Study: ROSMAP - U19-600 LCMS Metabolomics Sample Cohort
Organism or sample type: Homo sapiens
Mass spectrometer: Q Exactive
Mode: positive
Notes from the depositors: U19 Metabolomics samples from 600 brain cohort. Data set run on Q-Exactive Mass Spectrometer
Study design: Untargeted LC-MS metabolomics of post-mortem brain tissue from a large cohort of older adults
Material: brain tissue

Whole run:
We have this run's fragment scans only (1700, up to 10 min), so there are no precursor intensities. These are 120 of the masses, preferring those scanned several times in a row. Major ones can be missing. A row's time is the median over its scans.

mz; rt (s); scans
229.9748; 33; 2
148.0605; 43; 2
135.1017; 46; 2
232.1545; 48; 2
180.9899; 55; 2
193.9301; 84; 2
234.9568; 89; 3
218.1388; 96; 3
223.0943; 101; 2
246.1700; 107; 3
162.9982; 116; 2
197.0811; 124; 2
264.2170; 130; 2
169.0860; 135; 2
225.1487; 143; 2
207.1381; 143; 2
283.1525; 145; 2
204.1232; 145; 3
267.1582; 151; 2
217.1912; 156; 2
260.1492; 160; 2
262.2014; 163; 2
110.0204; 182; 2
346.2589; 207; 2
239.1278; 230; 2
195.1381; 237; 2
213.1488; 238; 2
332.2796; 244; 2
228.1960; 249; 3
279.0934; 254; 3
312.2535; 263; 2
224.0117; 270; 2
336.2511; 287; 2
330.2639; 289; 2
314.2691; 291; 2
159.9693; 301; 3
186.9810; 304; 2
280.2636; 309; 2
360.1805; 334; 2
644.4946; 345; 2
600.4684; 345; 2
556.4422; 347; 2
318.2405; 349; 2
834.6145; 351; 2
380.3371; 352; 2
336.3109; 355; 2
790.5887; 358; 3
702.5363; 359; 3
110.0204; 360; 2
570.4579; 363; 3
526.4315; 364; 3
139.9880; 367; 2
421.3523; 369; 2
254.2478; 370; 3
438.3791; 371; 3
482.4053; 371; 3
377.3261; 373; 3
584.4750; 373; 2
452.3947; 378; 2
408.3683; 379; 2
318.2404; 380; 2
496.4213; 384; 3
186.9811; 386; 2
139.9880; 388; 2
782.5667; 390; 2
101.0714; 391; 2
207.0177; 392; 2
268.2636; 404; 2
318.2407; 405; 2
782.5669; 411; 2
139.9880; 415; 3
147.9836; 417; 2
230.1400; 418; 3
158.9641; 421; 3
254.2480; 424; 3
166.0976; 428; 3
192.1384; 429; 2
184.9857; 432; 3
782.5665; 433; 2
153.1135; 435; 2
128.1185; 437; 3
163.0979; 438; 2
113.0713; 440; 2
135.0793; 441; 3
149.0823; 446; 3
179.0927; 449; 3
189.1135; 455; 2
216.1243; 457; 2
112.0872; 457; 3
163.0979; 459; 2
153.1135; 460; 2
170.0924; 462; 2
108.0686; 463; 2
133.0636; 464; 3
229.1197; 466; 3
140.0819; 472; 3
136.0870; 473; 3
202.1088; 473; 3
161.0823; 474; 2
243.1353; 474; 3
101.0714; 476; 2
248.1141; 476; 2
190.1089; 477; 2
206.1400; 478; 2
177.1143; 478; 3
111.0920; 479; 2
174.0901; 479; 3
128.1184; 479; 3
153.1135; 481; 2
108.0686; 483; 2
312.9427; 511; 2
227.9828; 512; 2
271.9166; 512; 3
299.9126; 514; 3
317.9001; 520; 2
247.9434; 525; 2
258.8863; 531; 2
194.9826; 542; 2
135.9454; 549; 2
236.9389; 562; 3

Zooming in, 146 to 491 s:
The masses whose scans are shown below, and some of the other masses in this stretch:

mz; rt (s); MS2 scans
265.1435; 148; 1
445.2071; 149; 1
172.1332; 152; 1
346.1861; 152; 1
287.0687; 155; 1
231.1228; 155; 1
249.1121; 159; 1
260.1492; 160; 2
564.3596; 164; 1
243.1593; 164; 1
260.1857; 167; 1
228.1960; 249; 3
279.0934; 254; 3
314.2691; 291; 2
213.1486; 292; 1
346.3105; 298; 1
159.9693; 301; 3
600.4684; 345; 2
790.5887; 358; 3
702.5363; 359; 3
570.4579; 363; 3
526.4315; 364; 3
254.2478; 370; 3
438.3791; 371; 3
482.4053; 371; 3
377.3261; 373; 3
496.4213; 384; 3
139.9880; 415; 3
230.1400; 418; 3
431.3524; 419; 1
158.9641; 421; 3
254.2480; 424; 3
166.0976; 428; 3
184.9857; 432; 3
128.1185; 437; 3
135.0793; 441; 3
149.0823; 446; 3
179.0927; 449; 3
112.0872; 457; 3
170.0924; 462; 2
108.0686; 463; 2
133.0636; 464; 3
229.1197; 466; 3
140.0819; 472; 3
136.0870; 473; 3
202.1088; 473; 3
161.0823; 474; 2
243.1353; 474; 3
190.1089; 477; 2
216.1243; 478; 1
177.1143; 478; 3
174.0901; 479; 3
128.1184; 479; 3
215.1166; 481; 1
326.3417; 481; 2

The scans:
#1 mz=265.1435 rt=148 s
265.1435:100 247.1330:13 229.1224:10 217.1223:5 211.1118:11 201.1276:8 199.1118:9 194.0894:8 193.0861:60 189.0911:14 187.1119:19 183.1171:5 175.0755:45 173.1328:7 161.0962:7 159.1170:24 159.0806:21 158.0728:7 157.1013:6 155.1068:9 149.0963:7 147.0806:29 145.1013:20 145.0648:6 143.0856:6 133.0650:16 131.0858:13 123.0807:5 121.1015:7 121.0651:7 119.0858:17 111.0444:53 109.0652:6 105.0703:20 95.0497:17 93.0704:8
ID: Composition C15H21O4+; not identified further.
Peak assignments:
93.0704 = C7H9+
95.0497 = C6H7O+
105.0703 = C8H9+
109.0652 = C7H9O+
111.0444 = C6H7O2+
119.0858 = C9H11+
121.0651 = C8H9O+
121.1015 = C9H13+
123.0807 = C8H11O+
131.0858 = C10H11+
133.0650 = C9H9O+
143.0856 = C11H11+
145.0648 = C10H9O+
145.1013 = C11H13+
147.0806 = C10H11O+
149.0963 = C10H13O+
155.1068 = C9H15O2+
157.1013 = C12H13+
158.0728 = C11H10O+•
159.0806 = C11H11O+
159.1170 = C12H15+
161.0962 = C11H13O+
173.1328 = C13H17+ (C2H4O4 lost)
175.0755 = C11H11O2+ (C4H10O2 lost)
183.1171 = C14H15+
187.1119 = C13H15O+ (C2H6O3 lost)
189.0911 = C12H13O2+ (C3H8O2 lost)
193.0861 = C11H13O3+ (C4H8O lost)
199.1118 = C14H15O+
201.1276 = C14H17O+ (CH2O2 + H2O lost)
211.1118 = C15H15O+ (3 H2O lost)
217.1223 = C14H17O2+ (CH4O2 lost)
229.1224 = C15H17O2+ (2 H2O lost)
247.1330 = C15H19O3+ (H2O lost)
265.1435 = C15H21O4+ (precursor)

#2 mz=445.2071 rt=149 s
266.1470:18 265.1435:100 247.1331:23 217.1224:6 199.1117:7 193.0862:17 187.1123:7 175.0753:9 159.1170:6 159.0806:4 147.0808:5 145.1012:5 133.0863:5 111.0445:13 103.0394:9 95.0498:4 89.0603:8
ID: C21H32O10, [M+H]+: CC(C=CC1(O)C2(C)COC1(C)CC(OC1OC(CO)C(O)C(O)C1O)C2)=CC(=O)O or an isomer (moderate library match). Class: Lipids and lipid-like molecules > Prenol lipids.
Peak assignments:
95.0498 = C6H7O+
111.0445 = C6H7O2+
145.1012 = C11H13+
147.0808 = C10H11O+
159.0806 = C11H11O+
159.1170 = C12H15+
175.0753 = C11H11O2+
187.1123 = C13H15O+
193.0862 = C11H13O3+
199.1117 = C14H15O+
217.1224 = C14H17O2+
247.1331 = C15H19O3+
265.1435 = C15H21O4+

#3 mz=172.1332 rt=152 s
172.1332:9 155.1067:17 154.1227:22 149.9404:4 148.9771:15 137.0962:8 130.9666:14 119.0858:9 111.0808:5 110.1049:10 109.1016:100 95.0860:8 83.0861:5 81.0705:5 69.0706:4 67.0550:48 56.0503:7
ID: Composition C9H18NO2+; not identified further.
Peak assignments:
67.0550 = C5H7+
69.0706 = C5H9+
81.0705 = C6H9+ (C3H9NO2 lost)
83.0861 = C6H11+ (C3H7NO2 lost)
95.0860 = C7H11+ (C2H7NO2 lost)
109.1016 = C8H13+ (CH5NO2 lost)
111.0808 = C7H11O+ (C2H7NO lost)
119.0858 = C9H11+ (2 H2O + NH3 lost)
137.0962 = C9H13O+ (H2O + NH3 lost)
154.1227 = C9H16NO+ (H2O lost)
155.1067 = C9H15O2+ (NH3 lost)
172.1332 = C9H18NO2+ (precursor)

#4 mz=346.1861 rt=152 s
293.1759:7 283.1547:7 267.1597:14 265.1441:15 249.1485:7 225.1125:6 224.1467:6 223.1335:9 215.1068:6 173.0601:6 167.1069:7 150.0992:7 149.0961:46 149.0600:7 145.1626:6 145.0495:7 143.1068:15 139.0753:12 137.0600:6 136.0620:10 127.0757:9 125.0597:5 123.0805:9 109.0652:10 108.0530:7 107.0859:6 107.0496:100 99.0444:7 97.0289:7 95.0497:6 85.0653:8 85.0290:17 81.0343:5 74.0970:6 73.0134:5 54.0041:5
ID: Likely formula C16H24O7 ([M+NH4]+, ion C16H28NO7+).
Structure candidates for C16H24O7 [M+NH4]+, most likely first:
Rhododendrin, CC(CCc1ccc(O)cc1)OC1OC(CO)C(O)C(O)C1O (47%)
CC(O)CCc1ccc(OC2OC(CO)C(O)C(O)C2O)cc1 (20%)
something else (33%)
Peak assignments:
81.0343 = C5H5O+
85.0290 = C4H5O2+
85.0653 = C5H9O+
95.0497 = C6H7O+
97.0289 = C5H5O2+
99.0444 = C5H7O2+
107.0496 = C7H7O+
107.0859 = C8H11+
109.0652 = C7H9O+
123.0805 = C8H11O+
125.0597 = C7H9O2+
127.0757 = C7H11O2+
137.0600 = C8H9O2+
139.0753 = C8H11O2+
143.1068 = C8H15O2+
145.0495 = C6H9O4+
149.0600 = C9H9O2+
149.0961 = C10H13O+
167.1069 = C10H15O2+
173.0601 = C11H9O2+
215.1068 = C14H15O2+
223.1335 = C13H19O3+
225.1125 = C12H17O4+
249.1485 = C15H21O3+
265.1441 = C15H21O4+
267.1597 = C15H23O4+ (CH5NO3 lost)
283.1547 = C15H23O5+ (CH5NO2 lost)

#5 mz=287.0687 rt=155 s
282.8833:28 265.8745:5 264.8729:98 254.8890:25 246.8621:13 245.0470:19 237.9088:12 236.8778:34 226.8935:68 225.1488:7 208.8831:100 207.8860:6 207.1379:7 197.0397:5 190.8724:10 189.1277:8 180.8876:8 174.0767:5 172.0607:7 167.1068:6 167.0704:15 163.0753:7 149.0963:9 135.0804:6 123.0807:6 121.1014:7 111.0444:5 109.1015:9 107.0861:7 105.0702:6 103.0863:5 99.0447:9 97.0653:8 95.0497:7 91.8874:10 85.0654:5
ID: Low-mass fragments fit 172.0607 C7H10NO4+, 149.0963 C10H13O+, 135.0804 C9H11O+, 123.0807 C8H11O+, 121.1014 C9H13+, 109.1015 C8H13+, 107.0861 C8H11+, 105.0702 C8H9+, 99.0447 C5H7O2+, 97.0653 C6H9O+, 95.0497 C6H7O+, 85.0654 C5H9O+.

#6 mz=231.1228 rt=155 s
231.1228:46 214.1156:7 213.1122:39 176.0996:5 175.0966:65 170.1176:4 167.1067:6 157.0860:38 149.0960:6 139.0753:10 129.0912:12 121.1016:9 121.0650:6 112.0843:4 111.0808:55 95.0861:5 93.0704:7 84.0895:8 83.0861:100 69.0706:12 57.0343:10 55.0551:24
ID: Level 3: related to the [M+H]+ ion of Suberyl glycine, O=C(O)CCCCCCC(=O)NCC(=O)O, with +CH -N (-0.9952 Da). That gives C11H18O5 ([M+H]+). Treat the relationship as a lead only.
Peak assignments:
55.0551 = C4H7+
69.0706 = C5H9+
83.0861 = C6H11+
93.0704 = C7H9+
95.0861 = C7H11+
111.0808 = C7H11O+
121.0650 = C8H9O+
129.0912 = C7H13O2+
139.0753 = C8H11O2+ (C3H8O3 lost)
149.0960 = C10H13O+
157.0860 = C8H13O3+ (C3H6O2 lost)
167.1067 = C10H15O2+ (CH2O2 + H2O lost)
175.0966 = C8H15O4+ (C3H4O lost)
213.1122 = C11H17O4+ (H2O lost)
231.1228 = C11H19O5+ (precursor)

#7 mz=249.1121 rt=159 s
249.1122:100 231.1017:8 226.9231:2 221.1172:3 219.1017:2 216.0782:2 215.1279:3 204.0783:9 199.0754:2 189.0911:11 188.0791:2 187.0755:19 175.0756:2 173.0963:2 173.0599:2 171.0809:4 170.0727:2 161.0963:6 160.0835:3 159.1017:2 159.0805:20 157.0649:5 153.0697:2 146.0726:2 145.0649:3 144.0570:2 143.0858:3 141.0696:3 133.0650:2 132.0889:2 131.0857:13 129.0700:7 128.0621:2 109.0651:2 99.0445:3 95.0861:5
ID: Composition C14H17O4+; not identified further.
Peak assignments:
95.0861 = C7H11+
99.0445 = C5H7O2+
109.0651 = C7H9O+
128.0621 = C10H8+•
129.0700 = C10H9+
131.0857 = C10H11+
133.0650 = C9H9O+
141.0696 = C11H9+
143.0858 = C11H11+
144.0570 = C10H8O+•
145.0649 = C10H9O+
153.0697 = C12H9+
157.0649 = C11H9O+ (C3H8O3 lost)
159.0805 = C11H11O+ (C3H6O3 lost)
161.0963 = C11H13O+ (C3H4O3 lost)
170.0727 = C12H10O+•
171.0809 = C12H11O+ (C2H6O3 lost)
173.0599 = C11H9O2+ (C3H8O2 lost)
173.0963 = C12H13O+ (C2H4O3 lost)
175.0756 = C11H11O2+ (C3H6O2 lost)
187.0755 = C12H11O2+ (C2H6O2 lost)
189.0911 = C12H13O2+ (C2H4O2 lost)
199.0754 = C13H11O2+
204.0783 = C12H12O3+•
219.1017 = C13H15O3+ (CH2O lost)
221.1172 = C13H17O3+ (CO lost)
231.1017 = C14H15O3+ (H2O lost)
249.1122 = C14H17O4+ (precursor)

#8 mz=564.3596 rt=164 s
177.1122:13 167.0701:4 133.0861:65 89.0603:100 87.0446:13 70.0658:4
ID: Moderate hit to dodecaethylene glycol, OCCOCCOCCOCCOCCOCCOCCOCCOCCOCCOCCOCCO; C24H50O13 as [M+NH4]+. The formula is firmer than the structure. Belongs to Organic oxygen compounds / Organooxygen compounds.
Peak assignments:
87.0446 = C4H7O2+
89.0603 = C4H9O2+
133.0861 = C6H13O3+
177.1122 = C8H17O4+

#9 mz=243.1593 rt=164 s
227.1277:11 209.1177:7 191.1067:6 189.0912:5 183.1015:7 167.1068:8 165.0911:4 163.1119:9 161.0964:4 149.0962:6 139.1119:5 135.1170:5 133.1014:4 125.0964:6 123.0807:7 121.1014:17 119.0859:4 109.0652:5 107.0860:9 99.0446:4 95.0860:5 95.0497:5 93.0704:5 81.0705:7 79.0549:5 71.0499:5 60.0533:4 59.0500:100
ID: Composition C13H23O4+; not identified further.
Peak assignments:
59.0500 = C3H7O+
71.0499 = C4H7O+
79.0549 = C6H7+
81.0705 = C6H9+
93.0704 = C7H9+
95.0497 = C6H7O+
95.0860 = C7H11+
99.0446 = C5H7O2+
107.0860 = C8H11+
109.0652 = C7H9O+
119.0859 = C9H11+
121.1014 = C9H13+
123.0807 = C8H11O+
125.0964 = C8H13O+
133.1014 = C10H13+
135.1170 = C10H15+
139.1119 = C9H15O+
149.0962 = C10H13O+
161.0964 = C11H13O+
163.1119 = C11H15O+
165.0911 = C10H13O2+
167.1068 = C10H15O2+ (C3H8O2 lost)
183.1015 = C10H15O3+ (C3H8O lost)
191.1067 = C12H15O2+
209.1177 = C12H17O3+
227.1277 = C12H19O4+ (CH4 lost)

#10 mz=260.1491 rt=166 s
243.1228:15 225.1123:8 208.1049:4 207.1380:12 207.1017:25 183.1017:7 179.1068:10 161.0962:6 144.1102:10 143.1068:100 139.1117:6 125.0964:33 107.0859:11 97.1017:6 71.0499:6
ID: Composition C12H22NO5+; not identified further.
Peak assignments:
71.0499 = C4H7O+
97.1017 = C7H13+
107.0859 = C8H11+
125.0964 = C8H13O+
139.1117 = C9H15O+
143.1068 = C8H15O2+
161.0962 = C11H13O+
179.1068 = C11H15O2+
183.1017 = C10H15O3+ (C2H7NO2 lost)
207.1017 = C12H15O3+ (2 H2O + NH3 lost)
225.1123 = C12H17O4+ (H2O + NH3 lost)
243.1228 = C12H19O5+ (NH3 lost)

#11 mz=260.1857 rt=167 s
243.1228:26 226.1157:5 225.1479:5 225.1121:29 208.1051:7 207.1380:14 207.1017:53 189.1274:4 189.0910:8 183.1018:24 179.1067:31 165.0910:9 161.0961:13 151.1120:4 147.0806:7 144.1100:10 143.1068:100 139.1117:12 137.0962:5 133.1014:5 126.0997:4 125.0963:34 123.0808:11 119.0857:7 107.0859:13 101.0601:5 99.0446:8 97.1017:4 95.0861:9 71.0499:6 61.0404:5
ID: Likely formula C13H22O4 ([M+NH4]+, ion C13H26NO4+).
Peak assignments:
71.0499 = C4H7O+
95.0861 = C7H11+
97.1017 = C7H13+
99.0446 = C5H7O2+
101.0601 = C5H9O2+
107.0859 = C8H11+
119.0857 = C9H11+
123.0808 = C8H11O+
125.0963 = C8H13O+
133.1014 = C10H13+
137.0962 = C9H13O+
139.1117 = C9H15O+
143.1068 = C8H15O2+
147.0806 = C10H11O+
151.1120 = C10H15O+
161.0961 = C11H13O+
165.0910 = C10H13O2+
179.1067 = C11H15O2+
183.1018 = C10H15O3+
189.1274 = C13H17O+
207.1380 = C13H19O2+ (2 H2O + NH3 lost)

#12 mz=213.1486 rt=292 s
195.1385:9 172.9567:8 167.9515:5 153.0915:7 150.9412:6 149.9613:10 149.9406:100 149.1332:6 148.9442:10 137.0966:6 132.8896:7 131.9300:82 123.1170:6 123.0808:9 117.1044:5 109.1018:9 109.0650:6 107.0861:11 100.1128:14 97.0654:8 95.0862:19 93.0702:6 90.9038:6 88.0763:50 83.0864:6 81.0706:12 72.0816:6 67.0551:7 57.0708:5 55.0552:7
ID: Best ion formula, uncertain: C12H21O3+. Some main peaks are unassigned, so the spectrum may be mixed.

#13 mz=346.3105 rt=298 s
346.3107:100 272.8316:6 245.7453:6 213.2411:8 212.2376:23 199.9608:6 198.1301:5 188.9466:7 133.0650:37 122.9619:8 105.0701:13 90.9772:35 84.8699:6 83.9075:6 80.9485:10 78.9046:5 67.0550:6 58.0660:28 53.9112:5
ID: Best ion formula, uncertain: C23H40NO+.

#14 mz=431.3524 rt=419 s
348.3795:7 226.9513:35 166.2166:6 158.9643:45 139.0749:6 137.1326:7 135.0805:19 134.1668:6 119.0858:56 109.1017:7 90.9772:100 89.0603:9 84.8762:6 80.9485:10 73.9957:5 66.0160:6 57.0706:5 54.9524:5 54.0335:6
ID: Composition C28H47O3+; not identified further. This scan alone may not settle the call. Some main peaks are unassigned, so the spectrum may be mixed.

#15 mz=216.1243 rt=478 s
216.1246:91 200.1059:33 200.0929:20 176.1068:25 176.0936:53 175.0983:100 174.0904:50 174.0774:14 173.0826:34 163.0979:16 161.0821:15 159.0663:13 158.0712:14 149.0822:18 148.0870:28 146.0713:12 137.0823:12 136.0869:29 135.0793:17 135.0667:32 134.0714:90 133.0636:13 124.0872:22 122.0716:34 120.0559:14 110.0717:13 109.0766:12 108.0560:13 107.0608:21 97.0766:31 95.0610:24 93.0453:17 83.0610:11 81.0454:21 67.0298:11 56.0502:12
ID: Composition C11H14N5+; not identified further. This scan alone may not settle the call.
Peak assignments:
56.0502 = C3H6N+
67.0298 = C3H3N2+
81.0454 = C4H5N2+
83.0610 = C4H7N2+
93.0453 = C5H5N2+
95.0610 = C5H7N2+
97.0766 = C5H9N2+
107.0608 = C6H7N2+
108.0560 = C5H6N3+
109.0766 = C6H9N2+
110.0717 = C5H8N3+
120.0559 = C6H6N3+ (C5H8N2 lost)
122.0716 = C6H8N3+ (C5H6N2 lost)
124.0872 = C6H10N3+ (C5H4N2 lost)
133.0636 = C7H7N3+•
134.0714 = C7H8N3+ (C4H6N2 lost)
135.0667 = C6H7N4+ (C5H7N lost)
135.0793 = C7H9N3+•
136.0869 = C7H10N3+ (C4H4N2 lost)
137.0823 = C6H9N4+ (C5H5N lost)
146.0713 = C8H8N3+ (C3H6N2 lost)
148.0870 = C8H10N3+ (C3H4N2 lost)
149.0822 = C7H9N4+ (C4H5N lost)
158.0712 = C9H8N3+ (C2H6N2 lost)
159.0663 = C8H7N4+ (C3H7N lost)
161.0821 = C8H9N4+ (C3H5N lost)
163.0979 = C8H11N4+ (C3H3N lost)
173.0826 = C9H9N4+ (C2H5N lost)
174.0774 = C8H8N5+ (C3H6 lost)
174.0904 = C9H10N4+•
175.0983 = C9H11N4+ (C2H3N lost)
176.0936 = C8H10N5+ (C3H4 lost)
176.1068 = C9H12N4+•
200.0929 = C10H10N5+ (CH4 lost)
200.1059 = C11H12N4+•
216.1246 = C11H14N5+ (precursor)

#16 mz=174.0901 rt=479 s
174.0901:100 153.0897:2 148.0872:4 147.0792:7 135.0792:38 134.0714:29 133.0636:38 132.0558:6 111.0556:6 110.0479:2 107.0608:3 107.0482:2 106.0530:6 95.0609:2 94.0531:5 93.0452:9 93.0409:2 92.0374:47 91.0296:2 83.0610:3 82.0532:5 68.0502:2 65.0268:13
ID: Losses from the precursor: HCN to 147.0792. Low-mass fragments fit 134.0714 C7H8N3+, 132.0558 C7H6N3+, 107.0608 C6H7N2+, 95.0609 C5H7N2+.

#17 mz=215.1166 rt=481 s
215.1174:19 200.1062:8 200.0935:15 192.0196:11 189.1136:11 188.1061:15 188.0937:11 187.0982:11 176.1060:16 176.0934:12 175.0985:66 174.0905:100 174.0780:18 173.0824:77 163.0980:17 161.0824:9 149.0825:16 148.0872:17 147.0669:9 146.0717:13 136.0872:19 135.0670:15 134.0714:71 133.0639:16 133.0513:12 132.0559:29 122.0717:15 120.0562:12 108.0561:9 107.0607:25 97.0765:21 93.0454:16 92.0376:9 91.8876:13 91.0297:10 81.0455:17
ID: Losses from the precursor: HCN to 188.1061. Low-mass fragments fit 174.0780 C8H8N5+, 173.0824 C9H9N4+, 161.0824 C8H9N4+, 149.0825 C7H9N4+, 148.0872 C8H10N3+, 147.0669 C7H7N4+, 146.0717 C8H8N3+, 107.0607 C6H7N2+, 97.0765 C5H9N2+, 93.0454 C5H5N2+, 91.0297 C5H3N2+.

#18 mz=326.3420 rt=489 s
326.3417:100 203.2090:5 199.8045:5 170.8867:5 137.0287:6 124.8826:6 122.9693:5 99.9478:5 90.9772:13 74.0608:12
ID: Composition C21H44NO+; not identified further. This scan alone may not settle the call.

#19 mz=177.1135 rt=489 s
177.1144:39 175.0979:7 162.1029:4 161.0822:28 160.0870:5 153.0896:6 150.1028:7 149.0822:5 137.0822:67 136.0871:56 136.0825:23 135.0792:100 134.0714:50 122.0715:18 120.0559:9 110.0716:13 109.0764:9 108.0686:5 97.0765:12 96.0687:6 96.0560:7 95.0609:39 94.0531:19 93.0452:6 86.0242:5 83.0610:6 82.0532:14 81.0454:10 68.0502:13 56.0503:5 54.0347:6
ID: Best ion formula, uncertain: C9H13N4+. This scan alone may not settle the call.
Peak assignments:
54.0347 = C3H4N+
56.0503 = C3H6N+
68.0502 = C4H6N+
81.0454 = C4H5N2+ (C5H8N2 lost)
83.0610 = C4H7N2+ (C5H6N2 lost)
93.0452 = C5H5N2+ (C4H8N2 lost)
94.0531 = C5H6N2+•
95.0609 = C5H7N2+ (C4H6N2 lost)
96.0560 = C4H6N3+ (C5H7N lost)
97.0765 = C5H9N2+ (C4H4N2 lost)
109.0764 = C6H9N2+ (C3H4N2 lost)
110.0716 = C5H8N3+ (C4H5N lost)
120.0559 = C6H6N3+ (C3H7N lost)
122.0715 = C6H8N3+ (C3H5N lost)
134.0714 = C7H8N3+ (C2H5N lost)
135.0792 = C7H9N3+•
136.0871 = C7H10N3+ (C2H3N lost)
137.0822 = C6H9N4+ (C3H4 lost)
149.0822 = C7H9N4+ (C2H4 lost)
150.1028 = C8H12N3+ (HCN lost)
160.0870 = C9H10N3+ (NH3 lost)
161.0822 = C8H9N4+ (CH4 lost)
177.1144 = C9H13N4+ (precursor)

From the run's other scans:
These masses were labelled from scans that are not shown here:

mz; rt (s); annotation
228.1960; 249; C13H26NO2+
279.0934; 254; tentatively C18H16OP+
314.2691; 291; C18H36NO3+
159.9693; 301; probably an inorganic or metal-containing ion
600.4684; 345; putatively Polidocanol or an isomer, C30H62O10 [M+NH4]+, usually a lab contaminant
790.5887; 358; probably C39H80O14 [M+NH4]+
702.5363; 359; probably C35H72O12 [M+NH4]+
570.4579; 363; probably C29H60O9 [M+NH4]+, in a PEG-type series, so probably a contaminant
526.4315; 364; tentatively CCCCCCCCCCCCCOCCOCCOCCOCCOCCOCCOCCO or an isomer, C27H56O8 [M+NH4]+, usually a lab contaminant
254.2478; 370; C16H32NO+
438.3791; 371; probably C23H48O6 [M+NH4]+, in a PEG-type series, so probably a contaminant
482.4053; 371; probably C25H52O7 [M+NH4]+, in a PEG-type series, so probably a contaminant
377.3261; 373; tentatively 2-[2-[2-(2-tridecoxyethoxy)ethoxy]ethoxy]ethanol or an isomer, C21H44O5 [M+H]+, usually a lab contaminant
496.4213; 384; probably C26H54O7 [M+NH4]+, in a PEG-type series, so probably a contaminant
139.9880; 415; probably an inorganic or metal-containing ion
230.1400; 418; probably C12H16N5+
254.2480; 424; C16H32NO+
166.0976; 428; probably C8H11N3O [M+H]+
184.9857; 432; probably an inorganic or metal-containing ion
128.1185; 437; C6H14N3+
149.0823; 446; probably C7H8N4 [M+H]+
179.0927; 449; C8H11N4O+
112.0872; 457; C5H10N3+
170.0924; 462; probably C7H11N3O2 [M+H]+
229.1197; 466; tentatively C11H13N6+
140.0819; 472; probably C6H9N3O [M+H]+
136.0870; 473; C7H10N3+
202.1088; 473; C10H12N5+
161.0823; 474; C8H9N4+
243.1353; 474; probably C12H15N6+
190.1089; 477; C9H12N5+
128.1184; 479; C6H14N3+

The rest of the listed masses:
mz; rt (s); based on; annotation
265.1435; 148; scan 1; C15H21O4+
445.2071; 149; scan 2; tentatively CC(C=CC1(O)C2(C)COC1(C)CC(OC1OC(CO)C(O)C(O)C1O)C2)=CC(=O)O or an isomer, C21H32O10 [M+H]+
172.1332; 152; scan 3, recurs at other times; C9H18NO2+ (perhaps background, or a peak's tail)
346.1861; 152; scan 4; probably C16H24O7 [M+NH4]+
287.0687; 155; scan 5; unlabelled
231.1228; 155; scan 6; probably C11H18O5 [M+H]+
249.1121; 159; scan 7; C14H17O4+
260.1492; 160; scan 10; C12H22NO5+
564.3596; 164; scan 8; tentatively dodecaethylene glycol or an isomer, C24H50O13 [M+NH4]+, usually a lab contaminant
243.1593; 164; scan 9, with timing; probably [M+H]+ of the molecule that gives 260.1857 (C13H22O4)
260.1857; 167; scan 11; probably C13H22O4 [M+NH4]+
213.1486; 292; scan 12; tentatively C12H21O3+ (the spectrum may be mixed)
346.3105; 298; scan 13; tentatively C23H40NO+
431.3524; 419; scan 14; probably C28H47O3+ (the spectrum may be mixed)
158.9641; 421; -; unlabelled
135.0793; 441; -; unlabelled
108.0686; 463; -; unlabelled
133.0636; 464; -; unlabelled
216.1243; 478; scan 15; probably C11H14N5+
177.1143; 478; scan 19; tentatively C9H13N4+
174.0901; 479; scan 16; unlabelled
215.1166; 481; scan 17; unlabelled
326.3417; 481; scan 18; probably C21H44NO+

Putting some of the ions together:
- At 167 s, 2 masses probably come from one molecule, C13H22O4: 260.1857 [M+NH4]+ and 243.1593 [M+H]+.